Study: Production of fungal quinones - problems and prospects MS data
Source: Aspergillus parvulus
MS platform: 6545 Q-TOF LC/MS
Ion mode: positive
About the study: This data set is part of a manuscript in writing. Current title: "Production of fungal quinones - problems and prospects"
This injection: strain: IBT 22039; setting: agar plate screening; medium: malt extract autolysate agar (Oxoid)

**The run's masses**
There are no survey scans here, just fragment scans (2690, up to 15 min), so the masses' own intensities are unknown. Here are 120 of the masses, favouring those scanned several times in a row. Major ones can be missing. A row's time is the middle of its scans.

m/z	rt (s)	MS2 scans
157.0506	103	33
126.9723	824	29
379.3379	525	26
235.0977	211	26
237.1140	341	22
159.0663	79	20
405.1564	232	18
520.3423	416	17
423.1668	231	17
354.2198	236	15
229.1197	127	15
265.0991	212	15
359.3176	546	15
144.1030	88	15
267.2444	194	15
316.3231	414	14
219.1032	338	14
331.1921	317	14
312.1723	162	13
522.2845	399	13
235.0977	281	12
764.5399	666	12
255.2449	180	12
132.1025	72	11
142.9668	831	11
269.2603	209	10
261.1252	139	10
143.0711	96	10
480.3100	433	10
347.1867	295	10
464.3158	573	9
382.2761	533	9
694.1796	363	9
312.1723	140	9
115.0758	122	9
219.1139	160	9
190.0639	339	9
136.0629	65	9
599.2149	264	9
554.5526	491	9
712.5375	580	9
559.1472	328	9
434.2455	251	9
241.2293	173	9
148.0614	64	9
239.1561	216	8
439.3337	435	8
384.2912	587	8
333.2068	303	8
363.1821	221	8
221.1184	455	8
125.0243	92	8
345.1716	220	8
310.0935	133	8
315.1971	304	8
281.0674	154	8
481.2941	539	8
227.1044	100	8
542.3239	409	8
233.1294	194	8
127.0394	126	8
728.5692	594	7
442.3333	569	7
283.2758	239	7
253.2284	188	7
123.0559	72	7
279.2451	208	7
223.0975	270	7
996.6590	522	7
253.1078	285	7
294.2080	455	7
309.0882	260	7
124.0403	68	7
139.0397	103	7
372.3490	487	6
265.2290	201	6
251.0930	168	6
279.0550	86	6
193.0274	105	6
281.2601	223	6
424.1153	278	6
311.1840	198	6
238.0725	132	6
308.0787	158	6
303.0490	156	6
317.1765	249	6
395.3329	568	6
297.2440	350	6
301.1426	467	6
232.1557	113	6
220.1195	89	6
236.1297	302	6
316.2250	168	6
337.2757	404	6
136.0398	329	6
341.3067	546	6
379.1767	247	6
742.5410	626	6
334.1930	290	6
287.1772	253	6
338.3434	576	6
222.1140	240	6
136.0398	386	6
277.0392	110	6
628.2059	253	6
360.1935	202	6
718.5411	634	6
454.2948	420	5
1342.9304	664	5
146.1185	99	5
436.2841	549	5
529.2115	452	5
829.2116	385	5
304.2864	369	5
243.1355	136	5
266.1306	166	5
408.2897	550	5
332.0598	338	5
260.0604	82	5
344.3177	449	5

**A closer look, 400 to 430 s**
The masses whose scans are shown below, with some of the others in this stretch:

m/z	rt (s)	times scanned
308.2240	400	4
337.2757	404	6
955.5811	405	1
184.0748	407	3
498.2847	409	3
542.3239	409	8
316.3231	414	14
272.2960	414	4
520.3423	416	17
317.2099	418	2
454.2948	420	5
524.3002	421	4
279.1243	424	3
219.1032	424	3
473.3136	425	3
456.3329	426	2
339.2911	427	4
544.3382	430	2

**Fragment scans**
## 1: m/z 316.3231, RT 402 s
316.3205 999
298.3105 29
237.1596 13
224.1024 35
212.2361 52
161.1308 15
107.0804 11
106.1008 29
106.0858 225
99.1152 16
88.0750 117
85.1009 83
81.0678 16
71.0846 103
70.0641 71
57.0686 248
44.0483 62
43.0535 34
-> The ion is C19H42NO2+.
Fragment ions:
43.0535 C3H7+
57.0686 C4H9+
71.0846 C5H11+
85.1009 C6H13+
99.1152 C7H15+
212.2361 C14H30N+
316.3205 C19H42NO2+ (precursor)

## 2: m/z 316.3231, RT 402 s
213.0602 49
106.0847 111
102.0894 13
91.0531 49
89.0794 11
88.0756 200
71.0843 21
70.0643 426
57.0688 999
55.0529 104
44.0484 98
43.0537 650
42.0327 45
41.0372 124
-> Ion C19H42NO2+, likely [M+H]+ of C19H41NO2; structure open. Class: Organonitrogen compounds.
Fragment ions:
42.0327 C2H4N+
43.0537 C3H7+
44.0484 C2H6N+
55.0529 C4H7+
57.0688 C4H9+
70.0643 C4H8N+
88.0756 C4H10NO+
106.0847 C4H12NO2+
Candidates for C19H41NO2 [M+H]+, with the chance of each:
0.44 2-[2-hydroxyethyl(pentadecyl)amino]ethanol, CCCCCCCCCCCCCCCN(CCO)CCO
0.04 2-[2-hydroxyethyl(13-methyltetradecyl)amino]ethanol, CC(C)CCCCCCCCCCCCN(CCO)CCO
0.52 not listed

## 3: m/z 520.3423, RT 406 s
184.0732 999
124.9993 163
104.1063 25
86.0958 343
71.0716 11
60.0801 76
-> [M+H]+ of LPC 18:2, C26H50NO7P (rule-based lipid annotation).
Fragment ions:
60.0801 C3H10N+
86.0958 C5H12N+
124.9993 C2H6O4P+

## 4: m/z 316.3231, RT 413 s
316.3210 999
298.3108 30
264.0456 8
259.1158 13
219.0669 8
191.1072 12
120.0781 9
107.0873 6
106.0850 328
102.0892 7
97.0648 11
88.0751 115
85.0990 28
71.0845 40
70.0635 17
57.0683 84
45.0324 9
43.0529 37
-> Ion C19H42NO2+, likely [M+H]+ of C19H41NO2; structure open. Class: Organonitrogen compounds. This scan alone may not settle the call.
Fragment ions:
43.0529 C3H7+
71.0845 C5H11+
88.0751 C4H10NO+
106.0850 C4H12NO2+
316.3210 C19H42NO2+ (precursor)

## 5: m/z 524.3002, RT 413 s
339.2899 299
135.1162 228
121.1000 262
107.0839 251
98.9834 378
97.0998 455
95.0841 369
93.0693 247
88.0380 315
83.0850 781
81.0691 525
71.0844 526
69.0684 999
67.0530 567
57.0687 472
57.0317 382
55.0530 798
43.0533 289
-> Best ion formula, uncertain: C24H47NO9P+.
Fragment ions:
43.0533 C3H7+
55.0530 C4H7+
57.0687 C4H9+
67.0530 C5H7+
69.0684 C5H9+
71.0844 C5H11+
81.0691 C6H9+
83.0850 C6H11+
88.0380 C3H6NO2+
93.0693 C7H9+
95.0841 C7H11+
97.0998 C7H13+
98.9834 H4O4P+
107.0839 C8H11+
121.1000 C9H13+
135.1162 C10H15+

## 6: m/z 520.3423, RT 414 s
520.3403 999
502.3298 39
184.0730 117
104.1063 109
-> Ion C26H51NO7P+, likely [M+H]+ of C26H50NO7P; structure open.
Fragment ions:
104.1063 C5H14NO+
184.0730 C5H15NO4P+
520.3403 C26H51NO7P+ (precursor)

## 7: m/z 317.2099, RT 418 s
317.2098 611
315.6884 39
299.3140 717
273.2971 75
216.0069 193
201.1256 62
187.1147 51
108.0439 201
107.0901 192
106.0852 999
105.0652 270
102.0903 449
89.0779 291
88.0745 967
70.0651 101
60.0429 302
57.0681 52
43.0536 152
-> Low-mass fragments fit 106.0852 C4H12NO2+, 88.0745 C4H10NO+, 70.0651 C4H8N+, 43.0536 C3H7+.

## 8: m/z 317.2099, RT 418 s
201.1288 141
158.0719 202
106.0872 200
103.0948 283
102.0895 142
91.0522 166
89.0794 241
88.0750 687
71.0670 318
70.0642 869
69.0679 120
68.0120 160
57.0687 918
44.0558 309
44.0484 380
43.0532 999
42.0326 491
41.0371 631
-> Ranked ion formulas (unconfirmed): C15H29N2O5+ 0.10. Low-mass fragments fit 88.0750 C4H10NO+, 70.0642 C4H8N+, 68.0120 C3H2NO+, 57.0687 C4H9+, 44.0484 C2H6N+, 43.0532 C3H7+, 42.0326 C2H4N+. Often a marker: 70.0642 (proline immonium); isomers are possible.

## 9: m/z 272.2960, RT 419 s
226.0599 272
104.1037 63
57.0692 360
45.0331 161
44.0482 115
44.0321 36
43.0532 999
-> Ion C17H38NO+, likely [M+H]+ of C17H37NO; structure open.
Fragment ions:
43.0532 C3H7+
44.0482 C2H6N+
45.0331 C2H5O+
57.0692 C4H9+
Candidates for C17H37NO [M+H]+, with the chance of each:
0.10 CCCCCCCCCCCCCC(C)NCCO (in silico)
0.90 not listed

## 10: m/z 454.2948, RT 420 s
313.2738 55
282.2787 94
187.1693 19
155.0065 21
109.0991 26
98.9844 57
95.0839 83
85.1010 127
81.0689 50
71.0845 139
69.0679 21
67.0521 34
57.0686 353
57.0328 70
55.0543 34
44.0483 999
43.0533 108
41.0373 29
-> A weak lead: LPE 16:0, C21H44NO7P, [M+H]+.
Fragment ions:
43.0533 C3H7+
44.0483 C2H6N+
57.0328 C3H5O+
57.0686 C4H9+
71.0845 C5H11+
81.0689 C6H9+
85.1010 C6H13+
95.0839 C7H11+
98.9844 H4O4P+
282.2787 C18H36NO+

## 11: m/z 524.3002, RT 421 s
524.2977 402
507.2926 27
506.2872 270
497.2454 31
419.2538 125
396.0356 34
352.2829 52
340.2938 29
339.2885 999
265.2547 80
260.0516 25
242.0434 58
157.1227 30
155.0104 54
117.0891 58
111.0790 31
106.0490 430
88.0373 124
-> C24H46NO9P, seen as [M+H]+: LPS 18:1.
Fragment ions:
106.0490 C3H8NO3+
155.0104 C3H8O5P+
260.0516 C6H15NO8P+
339.2885 C21H39O3+
352.2829 C21H38NO3+
419.2538 C21H40O6P+
506.2872 C24H45NO8P+ (H2O lost)
524.2977 C24H47NO9P+ (precursor)

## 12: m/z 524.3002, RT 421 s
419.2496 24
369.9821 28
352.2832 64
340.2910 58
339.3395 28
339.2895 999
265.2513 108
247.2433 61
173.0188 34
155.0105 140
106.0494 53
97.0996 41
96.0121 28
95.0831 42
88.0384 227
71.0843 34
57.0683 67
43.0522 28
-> The ion is C24H47NO9P+. This scan alone may not settle the call.

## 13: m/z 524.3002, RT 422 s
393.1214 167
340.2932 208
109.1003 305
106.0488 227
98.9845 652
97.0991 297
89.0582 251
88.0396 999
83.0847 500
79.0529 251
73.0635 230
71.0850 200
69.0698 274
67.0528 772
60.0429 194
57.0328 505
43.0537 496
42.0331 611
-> Likely the lipid LPS 18:1 (C24H46NO9P, [M+H]+).
Fragment ions:
42.0331 C2H4N+
43.0537 C3H7+
57.0328 C3H5O+
60.0429 C2H6NO+
67.0528 C5H7+
69.0698 C5H9+
71.0850 C5H11+
73.0635 C4H9O+
79.0529 C6H7+
83.0847 C6H11+
88.0396 C3H6NO2+
89.0582 C4H9O2+
98.9845 H4O4P+
106.0488 C3H8NO3+
109.1003 C8H13+

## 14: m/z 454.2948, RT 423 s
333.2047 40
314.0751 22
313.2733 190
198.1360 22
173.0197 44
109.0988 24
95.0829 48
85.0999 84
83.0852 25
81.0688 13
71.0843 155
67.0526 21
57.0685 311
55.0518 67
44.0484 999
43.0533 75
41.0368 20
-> A weak lead: LPE 16:0, C21H44NO7P, [M+H]+.
Fragment ions:
43.0533 C3H7+
44.0484 C2H6N+
57.0685 C4H9+
71.0843 C5H11+
85.0999 C6H13+
173.0197 C3H10O6P+
313.2733 C19H37O3+

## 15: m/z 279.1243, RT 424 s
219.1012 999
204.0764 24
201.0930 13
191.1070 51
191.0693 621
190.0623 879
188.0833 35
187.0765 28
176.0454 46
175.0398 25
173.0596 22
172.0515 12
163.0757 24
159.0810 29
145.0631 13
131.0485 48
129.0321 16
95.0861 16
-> Ion C15H19O5+, likely [M+H]+ of C15H18O5; structure open.
Fragment ions:
131.0485 C9H7O+
190.0623 C11H10O3+•
191.0693 C11H11O3+ (C4H8O2 lost)
219.1012 C13H15O3+ (C2H4O2 lost)

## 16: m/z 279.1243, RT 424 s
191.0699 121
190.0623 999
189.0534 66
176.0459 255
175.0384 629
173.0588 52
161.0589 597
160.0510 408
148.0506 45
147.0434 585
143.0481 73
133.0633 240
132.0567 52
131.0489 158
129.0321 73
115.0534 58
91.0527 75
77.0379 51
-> Ion C15H19O5+, likely [M+H]+ of C15H18O5; structure open.
Fragment ions:
77.0379 C6H5+
91.0527 C7H7+
115.0534 C9H7+
129.0321 C9H5O+
131.0489 C9H7O+
133.0633 C9H9O+
143.0481 C10H7O+
147.0434 C9H7O2+
160.0510 C10H8O2+•
161.0589 C10H9O2+
173.0588 C11H9O2+
175.0384 C10H7O3+
176.0459 C10H8O3+•
189.0534 C11H9O3+ (C4H10O2 lost)
190.0623 C11H10O3+•
191.0699 C11H11O3+ (C4H8O2 lost)

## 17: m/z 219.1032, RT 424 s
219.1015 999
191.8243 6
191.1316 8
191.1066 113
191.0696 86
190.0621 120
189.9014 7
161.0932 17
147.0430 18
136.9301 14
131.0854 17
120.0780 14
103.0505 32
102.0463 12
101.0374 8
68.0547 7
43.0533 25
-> The ion is C13H15O3+.
Fragment ions:
43.0533 C3H7+
101.0374 C8H5+
131.0854 C10H11+ (C3H4O3 lost)
147.0430 C9H7O2+ (C4H8O lost)
190.0621 C11H10O3+•
191.0696 C11H11O3+ (C2H4 lost)
191.1066 C12H15O2+ (CO lost)
219.1015 C13H15O3+ (precursor)

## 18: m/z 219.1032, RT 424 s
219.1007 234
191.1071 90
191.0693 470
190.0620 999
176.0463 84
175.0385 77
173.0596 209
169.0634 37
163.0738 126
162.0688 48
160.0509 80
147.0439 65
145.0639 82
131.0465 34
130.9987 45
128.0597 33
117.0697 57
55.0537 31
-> The ion is C13H15O3+.
Fragment ions:
117.0697 C9H9+
145.0639 C10H9O+ (C3H6O2 lost)
147.0439 C9H7O2+ (C4H8O lost)
163.0738 C10H11O2+ (C3H4O lost)
173.0596 C11H9O2+ (C2H6O lost)
175.0385 C10H7O3+ (C3H8 lost)
190.0620 C11H10O3+•
191.0693 C11H11O3+ (C2H4 lost)
219.1007 C13H15O3+ (precursor)

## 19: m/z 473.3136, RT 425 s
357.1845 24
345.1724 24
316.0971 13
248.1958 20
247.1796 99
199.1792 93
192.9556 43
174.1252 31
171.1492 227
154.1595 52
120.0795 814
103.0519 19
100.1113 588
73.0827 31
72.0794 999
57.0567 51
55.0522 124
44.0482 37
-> Best ion formula, uncertain: C26H41N4O4+.
Fragment ions:
72.0794 C4H10N+
100.1113 C6H14N+
120.0795 C8H10N+
171.1492 C9H19N2O+
199.1792 C11H23N2O+
247.1796 C15H23N2O+

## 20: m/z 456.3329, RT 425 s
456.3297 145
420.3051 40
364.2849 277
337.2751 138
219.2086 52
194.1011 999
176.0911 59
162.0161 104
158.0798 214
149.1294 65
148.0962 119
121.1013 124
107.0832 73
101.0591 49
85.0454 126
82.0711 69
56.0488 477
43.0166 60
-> Ion C25H46NO6+, likely [M+H]+ of C25H45NO6; structure open.
Fragment ions:
43.0166 C2H3O+
56.0488 C3H6N+
101.0591 C5H9O2+
121.1013 C9H13+
148.0962 C6H14NO3+
158.0798 C7H12NO3+
176.0911 C7H14NO4+
194.1011 C7H16NO5+
219.2086 C16H27+
337.2751 C24H35N+•
456.3297 C25H46NO6+ (precursor)

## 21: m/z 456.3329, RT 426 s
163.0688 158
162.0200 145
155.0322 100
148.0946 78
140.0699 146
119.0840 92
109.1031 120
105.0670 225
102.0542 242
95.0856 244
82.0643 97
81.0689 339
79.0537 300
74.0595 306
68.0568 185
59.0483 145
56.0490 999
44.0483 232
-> The ion is C25H46NO6+. This scan alone may not settle the call.
Fragment ions:
44.0483 C2H6N+
56.0490 C3H6N+
59.0483 C3H7O+
74.0595 C3H8NO+
79.0537 C6H7+
81.0689 C6H9+
82.0643 C5H8N+
95.0856 C7H11+
102.0542 C4H8NO2+
119.0840 C9H11+
140.0699 C7H10NO2+
155.0322 C7H7O4+

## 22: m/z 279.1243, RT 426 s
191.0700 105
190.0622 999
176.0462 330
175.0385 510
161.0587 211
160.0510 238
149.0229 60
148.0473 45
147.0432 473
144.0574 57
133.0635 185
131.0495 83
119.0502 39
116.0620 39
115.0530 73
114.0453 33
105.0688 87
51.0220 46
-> Ion C15H19O5+, likely [M+H]+ of C15H18O5; structure open.
Fragment ions:
51.0220 C4H3+
105.0688 C8H9+
115.0530 C9H7+
133.0635 C9H9O+
147.0432 C9H7O2+
149.0229 C8H5O3+
160.0510 C10H8O2+•
161.0587 C10H9O2+
175.0385 C10H7O3+
176.0462 C10H8O3+•
190.0622 C11H10O3+•
191.0700 C11H11O3+ (C4H8O2 lost)

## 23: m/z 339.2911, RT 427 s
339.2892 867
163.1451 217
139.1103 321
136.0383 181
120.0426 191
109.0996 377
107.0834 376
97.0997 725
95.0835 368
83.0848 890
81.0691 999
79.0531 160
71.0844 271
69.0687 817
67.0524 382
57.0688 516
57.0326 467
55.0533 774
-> The ion is C21H39O3+. Class: Glycerolipids.
Fragment ions:
55.0533 C4H7+
57.0326 C3H5O+
57.0688 C4H9+
69.0687 C5H9+
71.0844 C5H11+
79.0531 C6H7+
81.0691 C6H9+
83.0848 C6H11+
97.0997 C7H13+
109.0996 C8H13+
139.1103 C9H15O+
339.2892 C21H39O3+ (precursor)

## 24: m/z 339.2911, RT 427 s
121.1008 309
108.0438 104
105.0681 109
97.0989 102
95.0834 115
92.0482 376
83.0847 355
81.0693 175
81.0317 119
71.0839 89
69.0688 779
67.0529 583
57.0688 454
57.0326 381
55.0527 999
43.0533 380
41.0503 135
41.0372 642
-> Ion C21H39O3+, likely [M+H]+ of C21H38O3; structure open.
Fragment ions:
41.0372 C3H5+
43.0533 C3H7+
57.0326 C3H5O+
57.0688 C4H9+
67.0529 C5H7+
69.0688 C5H9+
81.0693 C6H9+
83.0847 C6H11+
121.1008 C9H13+
Candidates for C21H38O3 [M+H]+, with the chance of each:
0.49 Glycidyl oleate, CCCCCCCCC=CCCCCCCCC(=O)OCC1CO1
0.51 not listed

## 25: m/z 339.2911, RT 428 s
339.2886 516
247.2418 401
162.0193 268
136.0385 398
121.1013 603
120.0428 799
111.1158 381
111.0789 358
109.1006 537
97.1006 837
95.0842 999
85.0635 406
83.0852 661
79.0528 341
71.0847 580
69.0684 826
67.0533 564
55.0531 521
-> The ion is C21H39O3+.
Fragment ions:
55.0531 C4H7+
67.0533 C5H7+
69.0684 C5H9+
71.0847 C5H11+
79.0528 C6H7+
83.0852 C6H11+
85.0635 C5H9O+
95.0842 C7H11+
97.1006 C7H13+
109.1006 C8H13+
111.0789 C7H11O+
111.1158 C8H15+
121.1013 C9H13+
247.2418 C18H31+ (C3H8O3 lost)
339.2886 C21H39O3+ (precursor)

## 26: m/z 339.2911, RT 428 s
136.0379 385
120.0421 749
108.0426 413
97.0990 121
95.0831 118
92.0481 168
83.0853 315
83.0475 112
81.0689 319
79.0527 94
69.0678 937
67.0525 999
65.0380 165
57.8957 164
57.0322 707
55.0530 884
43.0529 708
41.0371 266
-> Ion C21H39O3+, likely [M+H]+ of C21H38O3; structure open. Some main peaks are unassigned, so the spectrum may be mixed.

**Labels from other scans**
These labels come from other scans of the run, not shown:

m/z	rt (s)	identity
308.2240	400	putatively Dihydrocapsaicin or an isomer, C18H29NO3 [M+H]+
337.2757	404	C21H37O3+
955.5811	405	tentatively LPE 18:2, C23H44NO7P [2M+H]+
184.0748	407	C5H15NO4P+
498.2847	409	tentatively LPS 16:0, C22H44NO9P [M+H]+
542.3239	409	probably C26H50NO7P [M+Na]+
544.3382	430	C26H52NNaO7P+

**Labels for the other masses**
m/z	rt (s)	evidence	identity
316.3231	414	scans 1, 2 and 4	probably C19H41NO2 [M+H]+
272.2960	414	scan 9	probably C17H37NO [M+H]+
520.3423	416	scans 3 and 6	LPC 18:2, C26H50NO7P [M+H]+
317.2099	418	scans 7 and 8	unassigned
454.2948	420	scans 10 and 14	tentatively LPE 16:0, C21H44NO7P [M+H]+
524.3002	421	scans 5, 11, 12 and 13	putatively LPS 18:1, C24H46NO9P [M+H]+
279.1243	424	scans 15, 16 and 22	probably C15H18O5 [M+H]+
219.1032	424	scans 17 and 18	C13H15O3+
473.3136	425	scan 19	tentatively C26H41N4O4+
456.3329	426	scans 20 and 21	probably C25H45NO6 [M+H]+
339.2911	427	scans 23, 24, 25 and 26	probably C21H38O3 [M+H]+